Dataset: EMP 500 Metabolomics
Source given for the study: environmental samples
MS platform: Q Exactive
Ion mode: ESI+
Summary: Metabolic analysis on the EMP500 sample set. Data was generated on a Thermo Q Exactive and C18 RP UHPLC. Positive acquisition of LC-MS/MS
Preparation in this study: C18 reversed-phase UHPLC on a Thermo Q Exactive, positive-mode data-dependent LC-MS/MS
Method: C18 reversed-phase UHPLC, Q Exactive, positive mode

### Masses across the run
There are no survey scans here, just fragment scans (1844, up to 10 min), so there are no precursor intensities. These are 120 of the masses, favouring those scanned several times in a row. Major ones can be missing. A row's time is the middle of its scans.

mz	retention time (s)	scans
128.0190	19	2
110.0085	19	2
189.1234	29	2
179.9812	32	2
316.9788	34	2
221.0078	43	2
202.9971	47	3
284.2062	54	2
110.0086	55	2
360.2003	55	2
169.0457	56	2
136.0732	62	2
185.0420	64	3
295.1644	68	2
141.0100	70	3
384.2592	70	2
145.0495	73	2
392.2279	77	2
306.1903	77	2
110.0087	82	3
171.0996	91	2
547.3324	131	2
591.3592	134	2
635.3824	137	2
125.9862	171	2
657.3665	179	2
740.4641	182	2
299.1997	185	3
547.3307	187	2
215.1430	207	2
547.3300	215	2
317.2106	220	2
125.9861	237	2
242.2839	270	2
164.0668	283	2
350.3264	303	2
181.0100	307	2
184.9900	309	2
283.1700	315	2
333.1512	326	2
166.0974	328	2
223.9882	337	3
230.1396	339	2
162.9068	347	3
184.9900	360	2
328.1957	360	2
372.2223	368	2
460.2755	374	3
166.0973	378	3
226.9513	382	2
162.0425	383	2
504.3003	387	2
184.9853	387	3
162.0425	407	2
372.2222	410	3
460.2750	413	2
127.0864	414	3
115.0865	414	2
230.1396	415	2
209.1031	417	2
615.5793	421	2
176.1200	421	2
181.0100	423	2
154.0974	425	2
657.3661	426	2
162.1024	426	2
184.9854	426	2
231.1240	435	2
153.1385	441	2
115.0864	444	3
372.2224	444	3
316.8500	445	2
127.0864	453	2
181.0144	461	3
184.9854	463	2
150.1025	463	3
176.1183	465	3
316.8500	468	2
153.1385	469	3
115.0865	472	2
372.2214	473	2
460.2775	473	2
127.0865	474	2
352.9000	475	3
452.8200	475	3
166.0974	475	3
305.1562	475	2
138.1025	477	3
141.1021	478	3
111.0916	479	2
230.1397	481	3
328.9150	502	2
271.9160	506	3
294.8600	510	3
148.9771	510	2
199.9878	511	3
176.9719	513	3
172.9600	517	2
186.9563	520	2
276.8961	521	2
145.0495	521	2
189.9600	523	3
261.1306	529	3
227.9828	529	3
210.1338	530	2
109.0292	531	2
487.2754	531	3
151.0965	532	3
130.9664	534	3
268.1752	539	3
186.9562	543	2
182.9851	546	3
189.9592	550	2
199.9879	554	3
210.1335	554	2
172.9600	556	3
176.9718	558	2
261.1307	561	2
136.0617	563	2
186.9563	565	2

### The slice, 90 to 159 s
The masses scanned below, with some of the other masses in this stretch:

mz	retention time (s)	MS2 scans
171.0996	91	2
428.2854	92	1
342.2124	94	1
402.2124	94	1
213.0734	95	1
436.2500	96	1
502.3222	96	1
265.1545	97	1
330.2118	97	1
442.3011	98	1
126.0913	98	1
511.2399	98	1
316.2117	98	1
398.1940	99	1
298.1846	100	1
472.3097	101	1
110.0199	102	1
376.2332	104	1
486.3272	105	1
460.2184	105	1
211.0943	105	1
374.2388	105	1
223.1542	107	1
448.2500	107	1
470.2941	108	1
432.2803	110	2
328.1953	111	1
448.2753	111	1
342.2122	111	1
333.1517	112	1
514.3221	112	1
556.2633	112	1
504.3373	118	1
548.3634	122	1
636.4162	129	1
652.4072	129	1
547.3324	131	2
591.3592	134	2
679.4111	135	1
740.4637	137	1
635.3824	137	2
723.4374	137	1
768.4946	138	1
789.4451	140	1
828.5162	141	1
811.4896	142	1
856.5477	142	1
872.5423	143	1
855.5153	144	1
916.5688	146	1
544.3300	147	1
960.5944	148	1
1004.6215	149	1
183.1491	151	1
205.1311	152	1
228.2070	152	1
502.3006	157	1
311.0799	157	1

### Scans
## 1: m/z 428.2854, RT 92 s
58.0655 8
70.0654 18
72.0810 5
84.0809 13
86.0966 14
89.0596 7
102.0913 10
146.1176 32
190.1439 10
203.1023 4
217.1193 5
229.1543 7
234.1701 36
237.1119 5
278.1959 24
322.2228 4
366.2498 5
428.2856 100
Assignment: Formula candidates: C19H42NO9+, score 0.51. Assuming C19H42NO9+: assigned ions: 366.2498 C17H36NO7+, 322.2228 C15H32NO6+, 278.1959 C13H28NO5+, 234.1701 C11H24NO4+, 190.1439 C9H20NO3+, 89.0596 C4H9O2+. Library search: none.

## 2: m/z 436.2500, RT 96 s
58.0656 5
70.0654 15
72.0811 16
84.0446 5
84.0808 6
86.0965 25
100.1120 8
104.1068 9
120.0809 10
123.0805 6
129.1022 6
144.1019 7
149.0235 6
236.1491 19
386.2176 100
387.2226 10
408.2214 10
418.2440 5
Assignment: Fragments with one fitting formula: 144.1019 C7H14NO2+, 129.1022 C6H13N2O+, 123.0805 C8H11O+, 120.0809 C8H10N+, 104.1068 C5H14NO+, 100.1120 C6H14N+, 86.0965 C5H12N+, 84.0808 C5H10N+, 84.0446 C4H6NO+, 72.0811 C4H10N+, 70.0654 C4H8N+, 58.0656 C3H8N+. Commonly read as 70.0654 (proline immonium), though other structures fit. No confident formula. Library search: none.

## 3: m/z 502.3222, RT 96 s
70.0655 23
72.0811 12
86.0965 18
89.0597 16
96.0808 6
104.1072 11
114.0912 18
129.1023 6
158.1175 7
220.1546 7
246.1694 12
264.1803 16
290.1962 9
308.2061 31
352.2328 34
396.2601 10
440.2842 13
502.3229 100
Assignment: Likely formula C22H47NO11 ([M+H]+, ion C22H48NO11+).
Annotated peaks:
- 70.0655 = C4H8N+
- 72.0811 = C4H10N+
- 86.0965 = C5H12N+
- 89.0597 = C4H9O2+
- 96.0808 = C6H10N+
- 104.1072 = C5H14NO+
- 114.0912 = C6H12NO+
- 158.1175 = C8H16NO2+
- 220.1546 = C10H22NO4+
- 246.1694 = C12H24NO4+
- 264.1803 = C12H26NO5+
- 308.2061 = C14H30NO6+ (loss of C8H18O5)
- 352.2328 = C16H34NO7+ (loss of C6H14O4)
- 396.2601 = C18H38NO8+ (loss of C4H10O3)
- 440.2842 = C20H42NO9+ (loss of C2H6O2)
- 502.3229 = precursor

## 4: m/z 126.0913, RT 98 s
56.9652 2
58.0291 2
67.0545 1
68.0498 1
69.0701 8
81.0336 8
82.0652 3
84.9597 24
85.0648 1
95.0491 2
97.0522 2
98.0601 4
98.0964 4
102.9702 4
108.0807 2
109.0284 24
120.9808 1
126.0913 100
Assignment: Likely formula C7H11NO ([M+H]+, ion C7H12NO+).

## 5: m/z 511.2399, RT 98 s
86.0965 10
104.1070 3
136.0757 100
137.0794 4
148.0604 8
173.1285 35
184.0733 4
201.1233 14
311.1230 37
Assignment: Likely formula C23H34N4O9 ([M+H]+, ion C23H35N4O9+). Likely class: Polypeptides.
Annotated peaks:
- 86.0965 = C5H12N+
- 136.0757 = C8H10NO+
- 148.0604 = C5H10NO4+
- 173.1285 = C8H17N2O2+
- 201.1233 = C9H17N2O3+
- 311.1230 = C14H19N2O6+

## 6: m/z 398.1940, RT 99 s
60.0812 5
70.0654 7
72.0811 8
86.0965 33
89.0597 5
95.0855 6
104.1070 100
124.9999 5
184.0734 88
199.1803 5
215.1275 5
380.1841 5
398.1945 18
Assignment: A weak lead: LPC 8:1;O, C16H32NO8P, [M+H]+.
Annotated peaks:
- 60.0812 = C3H10N+
- 70.0654 = C4H8N+
- 72.0811 = C4H10N+
- 86.0965 = C5H12N+
- 89.0597 = C4H9O2+
- 95.0855 = C7H11+
- 104.1070 = C5H14NO+
- 124.9999 = C2H6O4P+
- 184.0734 = C5H15NO4P+
- 215.1275 = C11H19O4+ (loss of C5H14NO4P)
- 380.1841 = C16H31NO7P+ (loss of H2O)
- 398.1945 = precursor

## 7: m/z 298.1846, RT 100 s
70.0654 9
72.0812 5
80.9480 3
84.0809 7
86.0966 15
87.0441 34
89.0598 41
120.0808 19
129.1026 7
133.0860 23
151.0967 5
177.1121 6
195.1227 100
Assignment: Likely formula C12H24O7 ([M+NH4]+, ion C12H28NO7+).
Annotated peaks:
- 87.0441 = C4H7O2+
- 89.0598 = C4H9O2+
- 151.0967 = C6H15O4+ (loss of C6H13NO3)
- 177.1121 = C8H17O4+ (loss of C4H11NO3)
- 195.1227 = C8H19O5+ (loss of C4H9NO2)
Structure candidates for C12H24O7 [M+NH4]+, most likely first:
- 0.40 O=CCOCCOCCOCCOCCOCCO
- 0.04 COC(=O)CCOCCOCCOCCOCCO
- 0.03 CC(C)(OCCOCCOCCOCCO)C(=O)O (in silico)
- 0.53 not listed

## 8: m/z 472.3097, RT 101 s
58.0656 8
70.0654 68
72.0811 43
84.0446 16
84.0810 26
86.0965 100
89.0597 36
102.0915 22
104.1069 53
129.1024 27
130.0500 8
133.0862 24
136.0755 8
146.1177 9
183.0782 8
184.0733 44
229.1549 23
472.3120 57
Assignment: Fragments with one fitting formula: 146.1177 C7H16NO2+, 136.0755 C8H10NO+, 130.0500 C5H8NO3+, 129.1024 C6H13N2O+, 104.1069 C5H14NO+, 102.0915 C5H12NO+, 89.0597 C4H9O2+, 86.0965 C5H12N+, 84.0810 C5H10N+, 84.0446 C4H6NO+, 72.0811 C4H10N+, 70.0654 C4H8N+, 58.0656 C3H8N+. Commonly read as 104.1069 (choline), 89.0597 (polyethylene glycol unit), 84.0810 (lysine or pipecolate immonium), though other structures fit. No confident formula. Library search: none.

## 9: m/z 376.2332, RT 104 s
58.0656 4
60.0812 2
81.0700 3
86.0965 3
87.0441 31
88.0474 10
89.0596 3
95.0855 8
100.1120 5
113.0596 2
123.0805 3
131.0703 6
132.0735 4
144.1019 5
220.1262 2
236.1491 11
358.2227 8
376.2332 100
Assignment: Ion formula C18H34NO7+; adduct and structure open.
Annotated peaks:
- 58.0656 = C3H8N+
- 60.0812 = C3H10N+
- 81.0700 = C6H9+
- 86.0965 = C5H12N+
- 87.0441 = C4H7O2+
- 89.0596 = C4H9O2+
- 95.0855 = C7H11+
- 100.1120 = C6H14N+
- 113.0596 = C6H9O2+
- 123.0805 = C8H11O+
- 131.0703 = C6H11O3+
- 144.1019 = C7H14NO2+
- 236.1491 = C10H22NO5+ (loss of C8H12O2)
- 358.2227 = C18H32NO6+ (loss of H2O)
- 376.2332 = precursor

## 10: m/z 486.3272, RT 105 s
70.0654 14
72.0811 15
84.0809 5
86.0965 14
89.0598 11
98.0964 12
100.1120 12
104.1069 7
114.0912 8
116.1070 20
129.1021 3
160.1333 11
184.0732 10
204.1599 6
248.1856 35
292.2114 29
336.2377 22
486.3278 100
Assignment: Tentative composition C22H48NO10+.
Annotated peaks:
- 70.0654 = C4H8N+
- 72.0811 = C4H10N+
- 84.0809 = C5H10N+
- 86.0965 = C5H12N+
- 89.0598 = C4H9O2+
- 98.0964 = C6H12N+
- 100.1120 = C6H14N+
- 104.1069 = C5H14NO+
- 114.0912 = C6H12NO+
- 116.1070 = C6H14NO+
- 160.1333 = C8H18NO2+
- 204.1599 = C10H22NO3+
- 248.1856 = C12H26NO4+
- 292.2114 = C14H30NO5+ (loss of C8H18O5)
- 336.2377 = C16H34NO6+ (loss of C6H14O4)
- 486.3278 = precursor
Structure candidates for C22H47NO10 [M+H]+, most likely first:
- 0.09 CCN(CCOCCOCCOCCO)CCOCCOCCOCCOCCOCCO (in silico)
- 0.07 CCN(CCOCCOCCOCCOCCO)CCOCCOCCOCCOCCO (in silico)
- 0.84 not listed

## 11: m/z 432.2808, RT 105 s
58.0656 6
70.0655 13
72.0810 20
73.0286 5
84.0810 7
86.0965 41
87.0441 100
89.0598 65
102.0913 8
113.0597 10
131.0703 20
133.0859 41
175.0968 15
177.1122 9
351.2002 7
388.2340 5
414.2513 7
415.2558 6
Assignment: Ion formula C18H42NO10+; adduct and structure open. Likely class: Organooxygen compounds.
Annotated peaks:
- 73.0286 = C3H5O2+
- 87.0441 = C4H7O2+
- 89.0598 = C4H9O2+
- 113.0597 = C6H9O2+
- 131.0703 = C6H11O3+
- 175.0968 = C8H15O4+
- 177.1122 = C8H17O4+
- 351.2002 = C16H31O8+

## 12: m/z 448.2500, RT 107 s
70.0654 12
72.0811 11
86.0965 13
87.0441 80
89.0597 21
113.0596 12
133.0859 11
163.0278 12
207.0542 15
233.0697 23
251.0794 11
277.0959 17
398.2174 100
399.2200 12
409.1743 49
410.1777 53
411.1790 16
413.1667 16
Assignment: Fragments with one fitting formula: 113.0596 C6H9O2+, 89.0597 C4H9O2+, 87.0441 C4H7O2+, 86.0965 C5H12N+, 72.0811 C4H10N+, 70.0654 C4H8N+. Commonly read as 89.0597 (polyethylene glycol unit), though other structures fit. No confident formula. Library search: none.

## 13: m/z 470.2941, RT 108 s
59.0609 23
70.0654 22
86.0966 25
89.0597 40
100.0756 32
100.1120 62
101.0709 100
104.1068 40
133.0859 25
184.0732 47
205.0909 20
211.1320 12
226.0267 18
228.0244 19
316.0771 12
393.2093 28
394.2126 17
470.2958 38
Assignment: Fragments with one fitting formula: 104.1068 C5H14NO+, 101.0709 C4H9N2O+, 100.1120 C6H14N+, 100.0756 C5H10NO+, 89.0597 C4H9O2+, 86.0966 C5H12N+, 70.0654 C4H8N+, 59.0609 C2H7N2+. Commonly read as 104.1068 (choline), 89.0597 (polyethylene glycol unit), 70.0654 (proline immonium), though other structures fit. No confident formula. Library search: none.

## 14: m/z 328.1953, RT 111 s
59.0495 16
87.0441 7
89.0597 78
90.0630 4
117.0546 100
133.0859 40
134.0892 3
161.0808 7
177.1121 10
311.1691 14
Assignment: Likely formula C13H26O8 ([M+NH4]+, ion C13H30NO8+).
Annotated peaks:
- 59.0495 = C3H7O+
- 87.0441 = C4H7O2+
- 89.0597 = C4H9O2+
- 117.0546 = C5H9O3+
- 161.0808 = C7H13O4+
- 177.1121 = C8H17O4+ (loss of C5H13NO4)
- 311.1691 = C13H27O8+ (loss of NH3)
Structure candidates for C13H26O8 [M+NH4]+, most likely first:
- 0.45 O=COCCOCCOCCOCCOCCOCCO
- 0.11 COC(=O)COCCOCCOCCOCCOCCO
- 0.44 not listed

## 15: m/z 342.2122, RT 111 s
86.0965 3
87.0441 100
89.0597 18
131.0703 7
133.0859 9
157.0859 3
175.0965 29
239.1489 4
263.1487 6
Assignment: Likely formula C14H28O8 ([M+NH4]+, ion C14H32NO8+).
Annotated peaks:
- 87.0441 = C4H7O2+
- 89.0597 = C4H9O2+
- 131.0703 = C6H11O3+
- 175.0965 = C8H15O4+
- 239.1489 = C10H23O6+ (loss of C4H9NO2)
- 263.1487 = C12H23O6+
Structure candidates for C14H28O8 [M+NH4]+, most likely first:
- 0.20 formylmethyl hexaethylene glycol, O=CCOCCOCCOCCOCCOCCOCCO
- 0.04 O=C(O)CCCOCCOCCOCCOCCOCCO (in silico)
- 0.04 1,4,7,10,13,16-hexaoxacycloicosane-18,19-diol, OC1COCCOCCOCCOCCOCCOCC1O
- 0.72 not listed

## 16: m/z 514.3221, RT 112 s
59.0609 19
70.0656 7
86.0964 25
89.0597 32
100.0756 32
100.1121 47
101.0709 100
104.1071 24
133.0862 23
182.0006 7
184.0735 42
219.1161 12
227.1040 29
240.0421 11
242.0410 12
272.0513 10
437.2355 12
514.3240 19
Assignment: Fragments with one fitting formula: 104.1071 C5H14NO+, 101.0709 C4H9N2O+, 100.1121 C6H14N+, 100.0756 C5H10NO+, 89.0597 C4H9O2+, 86.0964 C5H12N+, 70.0656 C4H8N+, 59.0609 C2H7N2+. Commonly read as 104.1071 (choline), 89.0597 (polyethylene glycol unit), though other structures fit. No confident formula. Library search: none.

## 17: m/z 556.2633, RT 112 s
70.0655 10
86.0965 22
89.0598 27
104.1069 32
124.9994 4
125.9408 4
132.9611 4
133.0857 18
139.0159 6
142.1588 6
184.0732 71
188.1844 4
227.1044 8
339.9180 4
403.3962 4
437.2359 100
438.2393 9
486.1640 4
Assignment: Likely formula C22H42N3O11P ([M+H]+, ion C22H43N3O11P+).
Annotated peaks:
- 70.0655 = C4H8N+
- 86.0965 = C5H12N+
- 89.0598 = C4H9O2+
- 104.1069 = C5H14NO+
- 124.9994 = C2H6O4P+
- 139.0159 = C3H8O4P+
- 142.1588 = C9H20N+
- 184.0732 = C5H15NO4P+
- 227.1044 = C8H20O5P+

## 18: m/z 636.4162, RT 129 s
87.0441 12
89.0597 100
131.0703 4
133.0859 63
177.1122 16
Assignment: Likely formula C28H58O14 ([M+NH4]+, ion C28H62NO14+). Likely class: Organooxygen compounds.
Annotated peaks:
- 87.0441 = C4H7O2+
- 89.0597 = C4H9O2+
- 131.0703 = C6H11O3+
- 177.1122 = C8H17O4+
Structure candidates for C28H58O14 [M+NH4]+, most likely first:
- 0.19 CCOCCOCCOCCOCCOCCOCCOCCOCCOCCOCCOCCOCCOCCO
- 0.13 OCCOCCOCCOCCOCCOCCOCCCCOCCOCCOCCOCCOCCOCCO (in silico)
- 0.68 not listed

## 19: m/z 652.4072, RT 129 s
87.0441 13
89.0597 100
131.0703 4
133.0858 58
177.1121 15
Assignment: Likely HO-PEG14-OH, OCCOCCOCCOCCOCCOCCOCCOCCOCCOCCOCCOCCOCCOCCO (C28H58O15, [M+NH4]+). Likely class: Organooxygen compounds.
Annotated peaks:
- 87.0441 = C4H7O2+
- 89.0597 = C4H9O2+
- 177.1121 = C8H17O4+
Structure candidates for C28H58O15 [M+NH4]+, most likely first:
- 0.86 HO-PEG14-OH, OCCOCCOCCOCCOCCOCCOCCOCCOCCOCCOCCOCCOCCOCCO
- 0.14 not listed

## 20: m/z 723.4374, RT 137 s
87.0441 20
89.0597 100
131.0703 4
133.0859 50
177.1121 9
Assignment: [M+H]+ of C32H66O17: HO-PEG16-OH, OCCOCCOCCOCCOCCOCCOCCOCCOCCOCCOCCOCCOCCOCCOCCOCCO. Likely class: Organooxygen compounds.
Annotated peaks:
- 87.0441 = C4H7O2+
- 89.0597 = C4H9O2+
- 131.0703 = C6H11O3+
- 177.1121 = C8H17O4+
Structure candidates for C32H66O17 [M+H]+, most likely first:
- 0.95 HO-PEG16-OH, OCCOCCOCCOCCOCCOCCOCCOCCOCCOCCOCCOCCOCCOCCOCCOCCO
- 0.05 not listed

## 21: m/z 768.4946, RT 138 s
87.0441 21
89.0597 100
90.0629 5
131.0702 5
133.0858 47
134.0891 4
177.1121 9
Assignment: Likely formula C34H70O17 ([M+NH4]+, ion C34H74NO17+).
Annotated peaks:
- 87.0441 = C4H7O2+
- 89.0597 = C4H9O2+
- 131.0702 = C6H11O3+
- 177.1121 = C8H17O4+
Structure candidates for C34H70O17 [M+NH4]+, most likely first:
- 0.14 CCOCCOCCOCCOCCOCCOCCOCCOCCOCCOCCOCCOCCOCCOCCOCCOCCO (in silico)
- 0.86 not listed

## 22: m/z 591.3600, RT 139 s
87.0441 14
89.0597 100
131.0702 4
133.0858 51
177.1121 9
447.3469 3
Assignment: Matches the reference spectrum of HO-PEG13-OH. Formula C26H54O14, ion [M+H]+, structure OCCOCCOCCOCCOCCOCCOCCOCCOCCOCCOCCOCCOCCO. No standard was run, so an isomer is possible.
Annotated peaks:
- 87.0441 = C4H7O2+
- 89.0597 = C4H9O2+
- 131.0702 = C6H11O3+
- 177.1121 = C8H17O4+

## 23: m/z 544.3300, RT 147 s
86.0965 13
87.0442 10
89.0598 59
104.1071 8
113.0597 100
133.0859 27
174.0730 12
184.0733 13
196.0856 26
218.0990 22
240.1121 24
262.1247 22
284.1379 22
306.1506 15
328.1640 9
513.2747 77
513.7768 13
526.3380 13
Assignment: Fragments with one fitting formula: 113.0597 C6H9O2+, 104.1071 C5H14NO+, 89.0598 C4H9O2+, 87.0442 C4H7O2+, 86.0965 C5H12N+. Commonly read as 89.0598 (polyethylene glycol unit), though other structures fit. No confident formula. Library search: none.

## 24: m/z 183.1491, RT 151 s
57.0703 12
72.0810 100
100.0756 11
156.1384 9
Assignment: Ion formula C10H19N2O+; adduct and structure open.
Annotated peaks:
- 57.0703 = C4H9+ (loss of C6H10N2O)
- 72.0810 = C4H10N+ (loss of C6H9NO)
- 100.0756 = C5H10NO+ (loss of C5H9N)
- 156.1384 = C9H18NO+ (loss of HCN)

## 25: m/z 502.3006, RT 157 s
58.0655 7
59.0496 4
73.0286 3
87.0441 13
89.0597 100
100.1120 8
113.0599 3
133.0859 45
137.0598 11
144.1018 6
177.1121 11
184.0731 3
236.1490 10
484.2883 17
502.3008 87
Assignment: Tentative composition C25H44NO9+.
Annotated peaks:
- 58.0655 = C3H8N+
- 87.0441 = C4H7O2+
- 89.0597 = C4H9O2+
- 100.1120 = C6H14N+
- 137.0598 = C8H9O2+
- 144.1018 = C7H14NO2+
- 177.1121 = C8H17O4+
- 236.1490 = C10H22NO5+
- 502.3008 = precursor

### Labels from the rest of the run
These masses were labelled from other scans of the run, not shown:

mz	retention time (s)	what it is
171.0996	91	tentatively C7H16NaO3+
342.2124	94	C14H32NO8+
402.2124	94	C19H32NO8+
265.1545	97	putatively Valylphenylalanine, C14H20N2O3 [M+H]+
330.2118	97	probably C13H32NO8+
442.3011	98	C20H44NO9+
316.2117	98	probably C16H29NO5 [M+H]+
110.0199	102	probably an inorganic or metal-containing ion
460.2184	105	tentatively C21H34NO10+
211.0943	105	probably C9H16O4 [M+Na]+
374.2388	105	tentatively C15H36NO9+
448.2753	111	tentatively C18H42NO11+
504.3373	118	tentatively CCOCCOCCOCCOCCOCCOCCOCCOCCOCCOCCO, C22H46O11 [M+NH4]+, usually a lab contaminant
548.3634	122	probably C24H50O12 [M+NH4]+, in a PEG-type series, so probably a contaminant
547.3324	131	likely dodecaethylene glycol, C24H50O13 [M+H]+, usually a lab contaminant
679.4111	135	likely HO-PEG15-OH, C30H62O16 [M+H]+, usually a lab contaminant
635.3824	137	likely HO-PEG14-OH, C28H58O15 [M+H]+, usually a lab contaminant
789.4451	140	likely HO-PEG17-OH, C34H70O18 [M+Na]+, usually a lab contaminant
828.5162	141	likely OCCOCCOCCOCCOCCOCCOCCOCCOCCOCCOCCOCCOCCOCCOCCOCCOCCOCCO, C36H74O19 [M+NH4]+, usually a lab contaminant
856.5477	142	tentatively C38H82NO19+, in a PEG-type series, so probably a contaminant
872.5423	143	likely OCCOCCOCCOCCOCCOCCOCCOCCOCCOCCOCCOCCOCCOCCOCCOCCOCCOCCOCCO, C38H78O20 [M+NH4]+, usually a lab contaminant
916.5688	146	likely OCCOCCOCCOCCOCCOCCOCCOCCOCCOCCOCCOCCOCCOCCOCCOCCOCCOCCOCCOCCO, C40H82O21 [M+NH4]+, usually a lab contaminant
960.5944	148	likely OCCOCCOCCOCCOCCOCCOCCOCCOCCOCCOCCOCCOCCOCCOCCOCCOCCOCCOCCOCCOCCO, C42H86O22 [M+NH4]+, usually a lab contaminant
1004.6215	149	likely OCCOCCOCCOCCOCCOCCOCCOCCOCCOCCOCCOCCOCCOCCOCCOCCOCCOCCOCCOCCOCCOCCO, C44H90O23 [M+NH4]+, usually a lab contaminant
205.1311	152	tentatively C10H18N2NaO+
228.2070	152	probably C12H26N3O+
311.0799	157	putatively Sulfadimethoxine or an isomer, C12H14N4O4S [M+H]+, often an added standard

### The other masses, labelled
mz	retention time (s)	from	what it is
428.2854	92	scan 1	unknown
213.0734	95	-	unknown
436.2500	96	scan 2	unknown
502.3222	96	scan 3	probably C22H47NO11 [M+H]+
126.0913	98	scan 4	probably C7H11NO [M+H]+
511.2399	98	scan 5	probably C23H34N4O9 [M+H]+
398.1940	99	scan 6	tentatively LPC 8:1;O, C16H32NO8P [M+H]+
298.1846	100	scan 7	probably C12H24O7 [M+NH4]+
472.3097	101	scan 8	unknown
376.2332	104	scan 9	C18H34NO7+
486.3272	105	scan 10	tentatively C22H48NO10+
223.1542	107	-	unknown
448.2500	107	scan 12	unknown
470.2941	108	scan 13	unknown
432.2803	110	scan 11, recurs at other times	C18H42NO10+ (perhaps background, or a peak's tail)
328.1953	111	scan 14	probably C13H26O8 [M+NH4]+
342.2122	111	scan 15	probably C14H28O8 [M+NH4]+
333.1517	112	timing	probably [M+Na]+ of the molecule that gives 328.1953 (C13H26O8)
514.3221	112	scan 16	unknown
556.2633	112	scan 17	probably C22H42N3O11P [M+H]+
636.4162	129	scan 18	probably C28H58O14 [M+NH4]+, in a PEG-type series, so probably a contaminant
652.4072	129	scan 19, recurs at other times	likely HO-PEG14-OH, C28H58O15 [M+NH4]+, usually a lab contaminant (perhaps background, or a peak's tail)
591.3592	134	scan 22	putatively HO-PEG13-OH, C26H54O14 [M+H]+, usually a lab contaminant
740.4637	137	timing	probably [M+NH4]+ of the molecule that gives 723.4374 (HO-PEG16-OH), usually a lab contaminant
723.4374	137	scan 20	HO-PEG16-OH, C32H66O17 [M+H]+, usually a lab contaminant
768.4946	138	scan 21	probably C34H70O17 [M+NH4]+, in a PEG-type series, so probably a contaminant
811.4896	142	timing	probably [M+H]+ of the molecule that gives 828.5162 (C36H74O19), usually a lab contaminant
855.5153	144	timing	probably [M+H]+ of the molecule that gives 872.5423 (C38H78O20), usually a lab contaminant
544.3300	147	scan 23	unknown
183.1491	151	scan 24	C10H19N2O+
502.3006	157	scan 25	tentatively C25H44NO9+

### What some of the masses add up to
- At 111 s, 2 masses probably come from one molecule, C13H26O8: 328.1953 [M+NH4]+ and 333.1517 [M+Na]+.
- At 137 s, 2 masses probably come from one molecule, HO-PEG16-OH (C32H66O17), usually a lab contaminant: 723.4374 [M+H]+ and 740.4637 [M+NH4]+.
- At 141 s, 2 masses probably come from one molecule, likely OCCOCCOCCOCCOCCOCCOCCOCCOCCOCCOCCOCCOCCOCCOCCOCCOCCOCCO (C36H74O19), usually a lab contaminant: 828.5162 [M+NH4]+ and 811.4896 [M+H]+.
- At 143 s, 2 masses probably come from one molecule, likely OCCOCCOCCOCCOCCOCCOCCOCCOCCOCCOCCOCCOCCOCCOCCOCCOCCOCCOCCO (C38H78O20), usually a lab contaminant: 872.5423 [M+NH4]+ and 855.5153 [M+H]+.